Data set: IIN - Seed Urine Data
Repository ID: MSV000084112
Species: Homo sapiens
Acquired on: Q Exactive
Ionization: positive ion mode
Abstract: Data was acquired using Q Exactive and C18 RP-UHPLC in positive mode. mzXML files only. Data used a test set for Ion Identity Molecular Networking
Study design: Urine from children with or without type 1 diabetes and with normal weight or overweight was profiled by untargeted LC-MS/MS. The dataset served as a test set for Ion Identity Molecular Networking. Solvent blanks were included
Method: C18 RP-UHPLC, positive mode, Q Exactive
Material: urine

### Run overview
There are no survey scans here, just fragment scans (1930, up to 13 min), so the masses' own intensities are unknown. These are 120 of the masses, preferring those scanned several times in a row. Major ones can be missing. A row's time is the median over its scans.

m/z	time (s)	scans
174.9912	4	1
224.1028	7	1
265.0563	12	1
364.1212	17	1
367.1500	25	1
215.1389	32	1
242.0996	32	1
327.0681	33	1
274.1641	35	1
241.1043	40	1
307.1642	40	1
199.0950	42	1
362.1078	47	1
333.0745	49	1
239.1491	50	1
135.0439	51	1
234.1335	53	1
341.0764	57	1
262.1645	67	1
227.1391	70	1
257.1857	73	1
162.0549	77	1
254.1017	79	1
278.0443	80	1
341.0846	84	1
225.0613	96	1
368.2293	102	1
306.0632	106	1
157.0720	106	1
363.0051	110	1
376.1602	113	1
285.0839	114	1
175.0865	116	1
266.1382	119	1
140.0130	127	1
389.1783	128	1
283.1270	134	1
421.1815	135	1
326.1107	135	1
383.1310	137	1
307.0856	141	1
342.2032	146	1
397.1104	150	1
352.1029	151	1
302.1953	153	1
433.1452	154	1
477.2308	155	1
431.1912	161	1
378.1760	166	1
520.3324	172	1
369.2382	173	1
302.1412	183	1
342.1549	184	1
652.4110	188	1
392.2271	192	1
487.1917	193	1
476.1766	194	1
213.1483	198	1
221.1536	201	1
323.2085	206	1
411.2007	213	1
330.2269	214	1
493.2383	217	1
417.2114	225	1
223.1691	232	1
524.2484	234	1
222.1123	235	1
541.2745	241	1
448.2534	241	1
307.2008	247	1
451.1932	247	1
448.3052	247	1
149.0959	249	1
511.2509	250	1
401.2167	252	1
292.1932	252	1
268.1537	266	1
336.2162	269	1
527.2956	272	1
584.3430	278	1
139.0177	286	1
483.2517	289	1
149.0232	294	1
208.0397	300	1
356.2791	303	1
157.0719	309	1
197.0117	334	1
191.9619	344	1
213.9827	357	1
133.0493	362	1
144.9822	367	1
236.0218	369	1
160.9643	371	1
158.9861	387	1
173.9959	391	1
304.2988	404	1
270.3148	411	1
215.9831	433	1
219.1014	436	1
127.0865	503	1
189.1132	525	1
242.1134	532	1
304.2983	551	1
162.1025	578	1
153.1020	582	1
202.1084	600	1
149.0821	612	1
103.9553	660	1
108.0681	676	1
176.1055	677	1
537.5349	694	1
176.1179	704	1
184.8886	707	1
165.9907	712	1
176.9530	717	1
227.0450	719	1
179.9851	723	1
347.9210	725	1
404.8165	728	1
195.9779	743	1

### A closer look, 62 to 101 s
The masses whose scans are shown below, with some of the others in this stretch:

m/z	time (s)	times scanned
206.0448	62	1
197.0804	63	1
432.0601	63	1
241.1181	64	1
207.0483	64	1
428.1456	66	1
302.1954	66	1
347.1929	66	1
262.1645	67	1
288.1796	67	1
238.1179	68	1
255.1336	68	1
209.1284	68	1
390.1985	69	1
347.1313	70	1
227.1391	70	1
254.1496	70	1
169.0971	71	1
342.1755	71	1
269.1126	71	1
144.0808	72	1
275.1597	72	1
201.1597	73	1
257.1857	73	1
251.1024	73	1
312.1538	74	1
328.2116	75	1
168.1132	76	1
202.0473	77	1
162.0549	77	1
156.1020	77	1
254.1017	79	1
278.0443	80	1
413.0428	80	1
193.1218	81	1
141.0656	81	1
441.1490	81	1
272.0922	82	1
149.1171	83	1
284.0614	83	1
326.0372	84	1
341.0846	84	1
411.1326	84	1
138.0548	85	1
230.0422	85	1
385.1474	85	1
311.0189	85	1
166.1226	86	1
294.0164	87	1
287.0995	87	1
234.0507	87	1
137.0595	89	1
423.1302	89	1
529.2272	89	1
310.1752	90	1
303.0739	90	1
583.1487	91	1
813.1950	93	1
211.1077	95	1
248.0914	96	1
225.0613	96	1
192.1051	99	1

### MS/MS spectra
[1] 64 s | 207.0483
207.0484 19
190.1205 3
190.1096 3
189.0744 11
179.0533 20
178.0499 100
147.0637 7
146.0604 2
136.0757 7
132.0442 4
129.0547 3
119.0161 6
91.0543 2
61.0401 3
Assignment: C10H8NO4+; most likely C10H7NO4 as [M+H]+. No structure assigned. The selected precursor is its M+1 isotope peak.

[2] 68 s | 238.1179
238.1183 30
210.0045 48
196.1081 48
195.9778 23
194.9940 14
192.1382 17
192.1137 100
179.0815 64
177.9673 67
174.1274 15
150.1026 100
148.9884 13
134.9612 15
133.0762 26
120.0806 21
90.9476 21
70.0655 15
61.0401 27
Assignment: C11H16N3O3+; most likely C11H15N3O3 as [M+H]+. No structure assigned.
Peaks: 70.0655 = C4H8N+ | 120.0806 = C8H10N+ | 133.0762 = C8H9N2+ | 150.1026 = C8H12N3+ (loss of C3H4O3) | 179.0815 = C9H11N2O2+ (loss of C2H5NO) | 192.1137 = C10H14N3O+ (loss of CH2O2) | 196.1081 = C9H14N3O2+ (loss of C2H2O) | 238.1183 = C11H16N3O3+ precursor

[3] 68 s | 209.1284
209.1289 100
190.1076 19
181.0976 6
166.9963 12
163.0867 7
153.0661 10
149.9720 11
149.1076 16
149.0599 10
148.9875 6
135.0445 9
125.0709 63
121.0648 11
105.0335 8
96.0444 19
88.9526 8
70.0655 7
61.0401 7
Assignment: Ion formula probably C11H17N2O2+.
Peaks: 70.0655 = C4H8N+ | 96.0444 = C5H6NO+ | 105.0335 = C7H5O+ | 121.0648 = C8H9O+ (loss of C3H8N2O) | 125.0709 = C6H9N2O+ (loss of C5H8O) | 135.0445 = C8H7O2+ (loss of C3H10N2) | 149.0599 = C9H9O2+ (loss of C2H8N2) | 149.1076 = C9H13N2+ (loss of C2H4O2) | 153.0661 = C7H9N2O2+ (loss of C4H8) | 163.0867 = C9H11N2O+ (loss of C2H6O) | 181.0976 = C9H13N2O2+ (loss of C2H4) | 209.1289 = C11H17N2O2+ precursor

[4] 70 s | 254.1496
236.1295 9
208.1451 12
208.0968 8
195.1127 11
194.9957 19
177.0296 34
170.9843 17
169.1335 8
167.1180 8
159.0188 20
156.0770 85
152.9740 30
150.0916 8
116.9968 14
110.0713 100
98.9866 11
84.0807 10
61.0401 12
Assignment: Likely 2-(hexanoylamino)-3-(1H-imidazol-5-yl)propanoic acid, CCCCCC(=O)NC(Cc1cnc[nH]1)C(=O)O or a close isomer (C12H19N3O3, [M+H]+). Class: Carboxylic acids and derivatives.
Possible structures for C12H19N3O3 [M+H]+ (probability): 2-(hexanoylamino)-3-(1H-imidazol-5-yl)propanoic acid, CCCCCC(=O)NC(Cc1cnc[nH]1)C(=O)O (0.23) | none of these (0.77)
Peaks: 84.0807 = C5H10N+ | 110.0713 = C5H8N3+ | 150.0916 = C9H12NO+ | 156.0770 = C6H10N3O2+ (loss of C6H10O) | 167.1180 = C9H15N2O+ (loss of C3H5NO2) | 169.1335 = C9H17N2O+ (loss of C3H3NO2) | 195.1127 = C10H15N2O2+ (loss of C2H5NO) | 208.0968 = C11H14NO3+ (loss of CH6N2) | 208.1451 = C11H18N3O+ (loss of CH2O2)

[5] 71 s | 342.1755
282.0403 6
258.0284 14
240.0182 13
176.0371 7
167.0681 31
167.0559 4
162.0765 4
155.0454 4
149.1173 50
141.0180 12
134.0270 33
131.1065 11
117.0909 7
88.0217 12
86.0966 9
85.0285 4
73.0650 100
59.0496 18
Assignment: C13H28NO9+; most likely C13H24O9 as [M+NH4]+. No structure assigned.
Peaks: 59.0496 = C3H7O+ | 73.0650 = C4H9O+ | 85.0285 = C4H5O2+ | 117.0909 = C6H13O2+ | 131.1065 = C7H15O2+ | 141.0180 = C6H5O4+ | 149.1173 = C7H17O3+ | 167.0559 = C5H11O6+

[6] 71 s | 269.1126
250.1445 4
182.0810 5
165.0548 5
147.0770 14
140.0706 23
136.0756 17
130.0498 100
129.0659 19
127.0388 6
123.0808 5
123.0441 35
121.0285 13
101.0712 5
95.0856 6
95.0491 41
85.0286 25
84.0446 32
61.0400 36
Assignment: C12H17N2O5+; most likely C12H16N2O5 as [M+H]+. No structure assigned.
Peaks: 84.0446 = C4H6NO+ | 85.0286 = C4H5O2+ | 95.0491 = C6H7O+ | 95.0856 = C7H11+ | 101.0712 = C4H9N2O+ | 121.0285 = C7H5O2+ | 123.0441 = C7H7O2+ | 123.0808 = C8H11O+ | 127.0388 = C6H7O3+ | 129.0659 = C5H9N2O2+ | 130.0498 = C5H8NO3+ | 136.0756 = C8H10NO+ | 140.0706 = C7H10NO2+ | 147.0770 = C5H11N2O3+ | 165.0548 = C9H9O3+ | 182.0810 = C9H12NO3+ (loss of C3H5NO2)

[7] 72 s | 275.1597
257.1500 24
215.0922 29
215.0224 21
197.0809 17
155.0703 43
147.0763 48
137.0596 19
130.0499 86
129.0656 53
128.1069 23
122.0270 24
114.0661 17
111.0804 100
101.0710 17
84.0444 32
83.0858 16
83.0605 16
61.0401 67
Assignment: C12H23N2O5+; most likely C12H22N2O5 as [M+H]+. No structure assigned.
Possible structures for C12H22N2O5 [M+H]+ (probability): N(2)-(3-hydroxy-3-methylhexanoyl)-glutamine, CCCC(C)(O)CC(=O)NC(CCC(N)=O)C(=O)O (0.06) | 5-amino-2-(3-hydroxyheptanoylamino)-5-oxopentanoic acid, CCCCC(O)CC(=O)NC(CCC(N)=O)C(=O)O (in silico) (0.04) | none of these (0.90)
Peaks: 83.0605 = C4H7N2+ | 83.0858 = C6H11+ | 84.0444 = C4H6NO+ | 101.0710 = C4H9N2O+ | 111.0804 = C7H11O+ | 128.1069 = C7H14NO+ | 129.0656 = C5H9N2O2+ | 130.0499 = C5H8NO3+ | 137.0596 = C8H9O2+ | 147.0763 = C5H11N2O3+ | 155.0703 = C8H11O3+ | 197.0809 = C10H13O4+ | 215.0922 = C10H15O5+ (loss of C2H8N2) | 257.1500 = C12H21N2O4+ (loss of H2O)

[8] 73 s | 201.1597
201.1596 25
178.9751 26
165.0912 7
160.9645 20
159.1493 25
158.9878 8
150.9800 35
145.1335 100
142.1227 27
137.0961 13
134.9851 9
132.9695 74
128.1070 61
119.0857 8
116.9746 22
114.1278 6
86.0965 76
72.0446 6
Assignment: C10H21N2O2+; most likely C10H20N2O2 as [M+H]+. No structure assigned.
Peaks: 72.0446 = C3H6NO+ | 86.0965 = C5H12N+ | 114.1278 = C7H16N+ (loss of C3H5NO2) | 119.0857 = C9H11+ | 128.1070 = C7H14NO+ (loss of C3H7NO) | 137.0961 = C9H13O+ | 142.1227 = C8H16NO+ (loss of C2H5NO) | 145.1335 = C7H17N2O+ (loss of C3H4O) | 159.1493 = C8H19N2O+ (loss of C2H2O) | 201.1596 = C10H21N2O2+ precursor

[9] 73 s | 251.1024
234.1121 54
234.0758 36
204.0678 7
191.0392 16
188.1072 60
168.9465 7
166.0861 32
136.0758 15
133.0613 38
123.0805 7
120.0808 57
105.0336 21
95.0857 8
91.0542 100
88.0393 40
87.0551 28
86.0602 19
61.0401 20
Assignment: C12H15N2O4+; most likely C12H14N2O4 as [M+H]+. No structure assigned. Class: Carboxylic acids and derivatives.
Possible structures for C12H14N2O4 [M+H]+ (probability): 4-amino-4-oxo-2-[(2-phenylacetyl)amino]butanoic acid, NC(=O)CC(NC(=O)Cc1ccccc1)C(=O)O (0.43) | 2-amino-4-oxo-4-[(2-phenylacetyl)amino]butanoic acid, NC(CC(=O)NC(=O)Cc1ccccc1)C(=O)O (0.03) | none of these (0.54)
Peaks: 86.0602 = C4H8NO+ | 87.0551 = C3H7N2O+ | 88.0393 = C3H6NO2+ | 91.0542 = C7H7+ | 95.0857 = C7H11+ | 105.0336 = C7H5O+ | 120.0808 = C8H10N+ | 123.0805 = C8H11O+ | 133.0613 = C4H9N2O3+ | 136.0758 = C8H10NO+ | 166.0861 = C9H12NO2+ (loss of C3H3NO2) | 234.0758 = C12H12NO4+ (loss of NH3)

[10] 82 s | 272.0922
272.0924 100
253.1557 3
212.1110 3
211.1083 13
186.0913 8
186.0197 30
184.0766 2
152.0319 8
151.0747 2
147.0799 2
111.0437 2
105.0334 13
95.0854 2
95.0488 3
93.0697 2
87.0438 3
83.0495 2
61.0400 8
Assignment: C10H19NNaO4S+; most likely C10H19NO4S as [M+Na]+. No structure assigned.
Possible structures for C10H19NO4S [M+Na]+ (probability): N-acetylfelinine*, CC(=O)NC(CSC(C)(C)CCO)C(=O)O (0.35) | CCCCC(O)SCC(NC(C)=O)C(=O)O (in silico) (0.04) | none of these (0.61)
Peaks: 83.0495 = C5H7O+ | 87.0438 = C4H7O2+ | 93.0697 = C7H9+ | 95.0488 = C6H7O+ | 95.0854 = C7H11+ | 105.0334 = C7H5O+ | 111.0437 = C6H7O2+ | 147.0799 = C10H11O+ | 151.0747 = C9H11O2+ | 152.0319 = C5H7NNaO3+ | 184.0766 = C7H15NNaOS+ (loss of C3H4O3) | 186.0197 = C5H9NNaO3S+ (loss of C5H10O) | 186.0913 = C7H17NNaOS+ (loss of C3H2O3) | 272.0924 = C10H19NNaO4S+ precursor

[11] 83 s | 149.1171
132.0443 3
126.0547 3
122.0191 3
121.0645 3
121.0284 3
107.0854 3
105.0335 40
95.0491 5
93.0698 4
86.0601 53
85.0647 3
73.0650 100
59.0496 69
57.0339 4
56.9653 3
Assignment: C7H17O3+; most likely C7H16O3 as [M+H]+. No structure assigned.
Peaks: 57.0339 = C3H5O+ | 59.0496 = C3H7O+ (loss of C4H10O2) | 73.0650 = C4H9O+ (loss of C3H8O2)

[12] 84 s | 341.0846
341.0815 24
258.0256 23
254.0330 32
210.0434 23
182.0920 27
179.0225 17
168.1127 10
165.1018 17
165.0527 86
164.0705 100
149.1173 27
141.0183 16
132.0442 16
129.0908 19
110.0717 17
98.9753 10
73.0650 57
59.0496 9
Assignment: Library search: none. Formula: undetermined. Precursor loses C6H8O6 to 165.0527. Small ions: 141.0183 C6H5O4+, 129.0908 C7H13O2+, 73.0650 C4H9O+, 59.0496 C3H7O+.

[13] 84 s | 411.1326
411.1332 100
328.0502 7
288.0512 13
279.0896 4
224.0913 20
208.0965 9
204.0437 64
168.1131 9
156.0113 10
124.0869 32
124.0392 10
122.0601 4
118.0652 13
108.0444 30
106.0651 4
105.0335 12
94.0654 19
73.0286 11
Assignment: C17H23N4O6S+; most likely C17H22N4O6S as [M+H]+. No structure assigned.
Possible structures for C17H22N4O6S [M+H]+ (probability): Cc1cc(C)nc(NS(=O)(=O)c2ccc(NC3OCC(O)C(O)C3O)cc2)n1 (in silico) (0.22) | none of these (0.78)
Peaks: 73.0286 = C3H5O2+ | 94.0654 = C6H8N+ | 105.0335 = C7H5O+ | 106.0651 = C7H8N+ | 108.0444 = C6H6NO+ | 118.0652 = C8H8N+ | 122.0601 = C7H8NO+ | 124.0392 = C6H6NO2+ | 124.0869 = C6H10N3+ | 156.0113 = C6H6NO2S+ | 168.1131 = C8H14N3O+ | 208.0965 = C11H14NO3+ | 224.0913 = C11H14NO4+ | 279.0896 = C11H19O6S+ | 288.0512 = C14H10NO6+ | 328.0502 = C16H12N2O4S+• | 411.1332 = C17H23N4O6S+ precursor

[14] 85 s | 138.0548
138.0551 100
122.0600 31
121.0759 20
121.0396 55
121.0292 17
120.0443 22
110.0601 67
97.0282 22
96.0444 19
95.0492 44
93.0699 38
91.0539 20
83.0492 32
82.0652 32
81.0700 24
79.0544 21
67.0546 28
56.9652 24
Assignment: Composition C7H8NO2+; not identified further.
Peaks: 67.0546 = C5H7+ (loss of C2HNO2) | 79.0544 = C6H7+ (loss of CHNO2) | 82.0652 = C5H8N+ (loss of C2O2) | 83.0492 = C5H7O+ (loss of C2HNO) | 95.0492 = C6H7O+ (loss of HNCO) | 96.0444 = C5H6NO+ (loss of C2H2O) | 97.0282 = C5H5O2+ (loss of C2H3N) | 110.0601 = C6H8NO+ (loss of CO) | 120.0443 = C7H6NO+ (loss of H2O) | 121.0292 = C7H5O2+ (loss of NH3) | 138.0551 = C7H8NO2+ precursor

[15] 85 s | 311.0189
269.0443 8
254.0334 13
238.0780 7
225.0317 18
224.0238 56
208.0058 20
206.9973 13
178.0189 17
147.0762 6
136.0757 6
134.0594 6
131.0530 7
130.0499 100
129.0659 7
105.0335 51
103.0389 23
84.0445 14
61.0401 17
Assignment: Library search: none. Candidate ion formulas, none certain: C8H13N2O7P2+, score 0.15. Small ions: 130.0499 C5H8NO3+, 129.0659 C5H9N2O2+, 103.0389 C4H7O3+, 84.0445 C4H6NO+.

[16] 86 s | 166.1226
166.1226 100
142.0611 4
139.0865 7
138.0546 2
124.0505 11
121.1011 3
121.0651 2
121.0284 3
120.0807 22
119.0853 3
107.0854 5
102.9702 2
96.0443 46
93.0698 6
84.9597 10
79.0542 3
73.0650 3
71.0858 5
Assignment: Composition C10H16NO+; not identified further.
Peaks: 71.0858 = C5H11+ (loss of C5H5NO) | 73.0650 = C4H9O+ (loss of C6H7N) | 79.0542 = C6H7+ (loss of C4H9NO) | 93.0698 = C7H9+ (loss of C3H7NO) | 96.0443 = C5H6NO+ (loss of C5H10) | 107.0854 = C8H11+ (loss of C2H5NO) | 119.0853 = C9H11+ (loss of CH5NO) | 120.0807 = C8H10N+ (loss of C2H6O) | 121.0651 = C8H9O+ (loss of C2H7N) | 121.1011 = C9H13+ (loss of CH3NO) | 166.1226 = C10H16NO+ precursor

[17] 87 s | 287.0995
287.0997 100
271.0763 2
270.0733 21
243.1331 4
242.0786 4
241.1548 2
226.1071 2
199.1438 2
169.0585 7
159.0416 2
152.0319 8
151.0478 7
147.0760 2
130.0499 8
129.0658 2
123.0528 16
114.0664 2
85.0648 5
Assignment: [M+Na]+ of C13H16N2O4: Phenylacetylglutamine, NC(=O)CCC(NC(=O)Cc1ccccc1)C(=O)O. Class: Carboxylic acids and derivatives.
Possible structures for C13H16N2O4 [M+Na]+ (probability): Phenylacetylglutamine, NC(=O)CCC(NC(=O)Cc1ccccc1)C(=O)O (0.91) | none of these (0.09)
Peaks: 85.0648 = C5H9O+ | 123.0528 = C4H8N2NaO+ | 129.0658 = C5H9N2O2+ | 130.0499 = C5H8NO3+ (*C(CCC(N)=O)C(=O)O) | 147.0760 = C5H11N2O3+ (*NC(CCC(N)=O)C(=O)O) | 151.0478 = C5H8N2NaO2+ | 152.0319 = C5H7NNaO3+ | 159.0416 = C8H8NaO2+ | 169.0585 = C5H10N2NaO3+ | 242.0786 = C12H13NNaO3+ (loss of CH3NO) | 270.0733 = C13H13NNaO4+ (loss of NH3) | 287.0997 = C13H16N2NaO4+ precursor

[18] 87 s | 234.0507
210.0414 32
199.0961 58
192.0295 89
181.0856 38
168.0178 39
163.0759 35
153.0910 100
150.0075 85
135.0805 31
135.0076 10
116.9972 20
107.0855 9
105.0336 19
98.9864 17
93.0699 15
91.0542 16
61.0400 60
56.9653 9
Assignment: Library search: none. Formula: undetermined. Small ions: 93.0699 C7H9+, 91.0542 C7H7+. Possible markers: 91.0542 (benzyl or tropylium).

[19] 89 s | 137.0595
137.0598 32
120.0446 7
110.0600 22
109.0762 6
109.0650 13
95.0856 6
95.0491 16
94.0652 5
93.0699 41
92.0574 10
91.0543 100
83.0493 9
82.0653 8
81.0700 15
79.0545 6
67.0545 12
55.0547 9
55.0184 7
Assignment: Composition C8H9O2+; not identified further.
Peaks: 55.0184 = C3H3O+ (loss of C5H6O) | 55.0547 = C4H7+ (loss of C4H2O2) | 67.0545 = C5H7+ (loss of C3H2O2) | 79.0545 = C6H7+ (loss of C2H2O2) | 81.0700 = C6H9+ (loss of C2O2) | 83.0493 = C5H7O+ (loss of C3H2O) | 91.0543 = C7H7+ (loss of CH2O2) | 93.0699 = C7H9+ (loss of CO2) | 95.0491 = C6H7O+ (loss of C2H2O) | 109.0650 = C7H9O+ (loss of CO) | 137.0598 = C8H9O2+ precursor

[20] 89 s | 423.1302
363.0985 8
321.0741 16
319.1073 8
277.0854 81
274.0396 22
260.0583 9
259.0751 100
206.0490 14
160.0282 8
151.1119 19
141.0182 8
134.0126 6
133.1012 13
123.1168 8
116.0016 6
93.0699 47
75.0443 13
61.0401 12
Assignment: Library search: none. Formula: undetermined. Small ions: 151.1119 C10H15O+, 141.0182 C6H5O4+, 133.1012 C10H13+, 123.1168 C9H15+, 93.0699 C7H9+, 75.0443 C3H7O2+.

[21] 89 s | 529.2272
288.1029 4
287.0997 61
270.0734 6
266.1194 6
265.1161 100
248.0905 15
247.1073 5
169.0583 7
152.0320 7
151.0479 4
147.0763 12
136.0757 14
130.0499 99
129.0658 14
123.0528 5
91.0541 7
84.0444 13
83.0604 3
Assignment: Elutes with scan 17, and together they fit one molecule, C13H16N2O4, as [M+Na]+ there and [2M+H]+ here. So this ion is probably C26H33N4O8+.
Peaks: 84.0444 = C4H6NO+ | 91.0541 = C7H7+ | 129.0658 = C5H9N2O2+ | 130.0499 = C5H8NO3+ | 136.0757 = C8H10NO+ | 147.0763 = C5H11N2O3+ | 247.1073 = C13H15N2O3+ | 248.0905 = C11H12N4O3+•

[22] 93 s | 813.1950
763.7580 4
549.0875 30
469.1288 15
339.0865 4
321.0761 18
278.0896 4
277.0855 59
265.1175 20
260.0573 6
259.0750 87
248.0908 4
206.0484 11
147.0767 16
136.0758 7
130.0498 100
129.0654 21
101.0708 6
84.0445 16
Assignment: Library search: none. Formula: undetermined. Small ions: 147.0767 C5H11N2O3+, 136.0758 C8H10NO+, 130.0498 C5H8NO3+, 129.0654 C5H9N2O2+, 101.0708 C4H9N2O+, 84.0445 C4H6NO+. Possible markers: 84.0445 (glutamate or glutamine fragment).

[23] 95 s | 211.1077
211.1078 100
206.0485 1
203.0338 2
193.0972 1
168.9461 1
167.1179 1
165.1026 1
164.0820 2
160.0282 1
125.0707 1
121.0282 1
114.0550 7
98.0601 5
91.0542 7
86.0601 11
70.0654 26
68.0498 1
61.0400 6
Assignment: Composition C10H15N2O3+; not identified further.
Possible structures for C10H14N2O3 [M+H]+ (probability): Cyclic-Pro-hyp, O=C1C2CC(O)CN2C(=O)C2CCCN12 (0.28) | Pelopurin A, O=C1C2CCCN2C(=O)C2(O)CCCN12 (0.04) | O=C1C2C(O)CCN2C(=O)C2CCCN12 (in silico) (0.04) | none of these (0.64)
Peaks: 70.0654 = C4H8N+ | 86.0601 = C4H8NO+ | 91.0542 = C7H7+ | 98.0601 = C5H8NO+ | 114.0550 = C5H8NO2+ (loss of C5H7NO) | 125.0707 = C6H9N2O+ (loss of C4H6O2) | 211.1078 = C10H15N2O3+ precursor

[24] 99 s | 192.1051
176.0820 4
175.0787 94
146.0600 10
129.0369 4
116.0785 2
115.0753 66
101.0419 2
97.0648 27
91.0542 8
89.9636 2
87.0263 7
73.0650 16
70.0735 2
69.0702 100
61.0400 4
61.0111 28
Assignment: Composition C8H18NO2S+; not identified further.
Peaks: 61.0111 = C2H5S+ | 69.0702 = C5H9+ | 73.0650 = C4H9O+ | 87.0263 = C4H7S+ | 91.0542 = C7H7+ | 97.0648 = C6H9O+ | 115.0753 = C6H11O2+ (loss of C2H7NS) | 175.0787 = C8H15O2S+ (loss of NH3)

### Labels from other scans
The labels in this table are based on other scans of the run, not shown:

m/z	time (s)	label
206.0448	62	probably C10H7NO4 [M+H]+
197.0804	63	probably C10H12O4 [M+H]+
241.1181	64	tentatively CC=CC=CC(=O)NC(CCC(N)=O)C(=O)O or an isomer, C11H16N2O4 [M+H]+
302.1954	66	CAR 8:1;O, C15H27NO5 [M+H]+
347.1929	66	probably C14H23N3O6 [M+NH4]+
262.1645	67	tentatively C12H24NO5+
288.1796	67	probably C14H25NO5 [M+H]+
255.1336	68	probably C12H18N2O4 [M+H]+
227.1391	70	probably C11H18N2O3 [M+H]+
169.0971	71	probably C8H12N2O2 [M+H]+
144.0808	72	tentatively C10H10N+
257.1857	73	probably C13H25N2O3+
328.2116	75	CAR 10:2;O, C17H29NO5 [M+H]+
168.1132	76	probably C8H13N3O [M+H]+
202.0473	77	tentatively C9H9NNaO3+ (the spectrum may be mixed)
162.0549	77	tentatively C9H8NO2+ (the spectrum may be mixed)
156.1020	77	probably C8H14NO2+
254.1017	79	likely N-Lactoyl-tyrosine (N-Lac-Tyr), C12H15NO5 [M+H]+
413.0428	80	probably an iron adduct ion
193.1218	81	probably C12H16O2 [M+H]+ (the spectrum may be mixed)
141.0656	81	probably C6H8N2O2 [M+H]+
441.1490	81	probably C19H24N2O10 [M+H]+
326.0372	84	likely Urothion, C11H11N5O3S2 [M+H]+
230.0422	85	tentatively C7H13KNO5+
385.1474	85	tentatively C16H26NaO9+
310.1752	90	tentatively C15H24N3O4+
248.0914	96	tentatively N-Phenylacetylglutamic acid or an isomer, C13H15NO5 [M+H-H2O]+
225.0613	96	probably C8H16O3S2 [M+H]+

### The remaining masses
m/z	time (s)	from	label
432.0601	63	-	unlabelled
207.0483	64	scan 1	perhaps an isotope peak of C10H8NO4+
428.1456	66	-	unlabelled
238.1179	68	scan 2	probably C11H15N3O3 [M+H]+
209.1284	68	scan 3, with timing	probably [M+H-H2O]+ of the molecule that gives 227.1391 (C11H18N2O3)
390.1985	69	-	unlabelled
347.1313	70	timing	probably [M+Na]+ of the molecule that gives 342.1755 (C13H24O9)
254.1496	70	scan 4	likely 2-(hexanoylamino)-3-(1H-imidazol-5-yl)propanoic acid or an isomer, C12H19N3O3 [M+H]+
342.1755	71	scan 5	probably C13H24O9 [M+NH4]+
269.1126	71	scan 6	probably C12H16N2O5 [M+H]+
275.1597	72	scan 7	probably C12H22N2O5 [M+H]+
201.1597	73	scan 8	probably C10H20N2O2 [M+H]+
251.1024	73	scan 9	probably C12H14N2O4 [M+H]+
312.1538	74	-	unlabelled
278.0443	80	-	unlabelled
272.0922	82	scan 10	probably C10H19NO4S [M+Na]+
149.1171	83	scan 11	probably C7H16O3 [M+H]+
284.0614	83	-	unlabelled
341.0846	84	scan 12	unlabelled
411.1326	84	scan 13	probably C17H22N4O6S [M+H]+
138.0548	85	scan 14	C7H8NO2+
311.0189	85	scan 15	unlabelled
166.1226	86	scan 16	C10H16NO+
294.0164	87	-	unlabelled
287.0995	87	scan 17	Phenylacetylglutamine, C13H16N2O4 [M+Na]+
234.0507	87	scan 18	unlabelled
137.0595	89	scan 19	C8H9O2+
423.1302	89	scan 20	unlabelled
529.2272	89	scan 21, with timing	probably [2M+H]+ of the molecule that gives 287.0995 (Phenylacetylglutamine)
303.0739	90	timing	probably [M+K]+ of the molecule that gives 287.0995 (Phenylacetylglutamine)
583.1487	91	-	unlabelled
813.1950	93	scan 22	unlabelled
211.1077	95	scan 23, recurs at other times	C10H15N2O3+ (perhaps background, or a peak's tail)
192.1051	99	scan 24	C8H18NO2S+

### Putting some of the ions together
- At 70 s, 2 masses probably come from one molecule, C11H18N2O3: 227.1391 [M+H]+ and 209.1284 [M+H-H2O]+.
- At 71 s, 2 masses probably come from one molecule, C13H24O9: 342.1755 [M+NH4]+ and 347.1313 [M+Na]+.
- At 87 s, 3 masses probably come from one molecule, Phenylacetylglutamine (C13H16N2O4): 287.0995 [M+Na]+, 303.0739 [M+K]+ and 529.2272 [2M+H]+.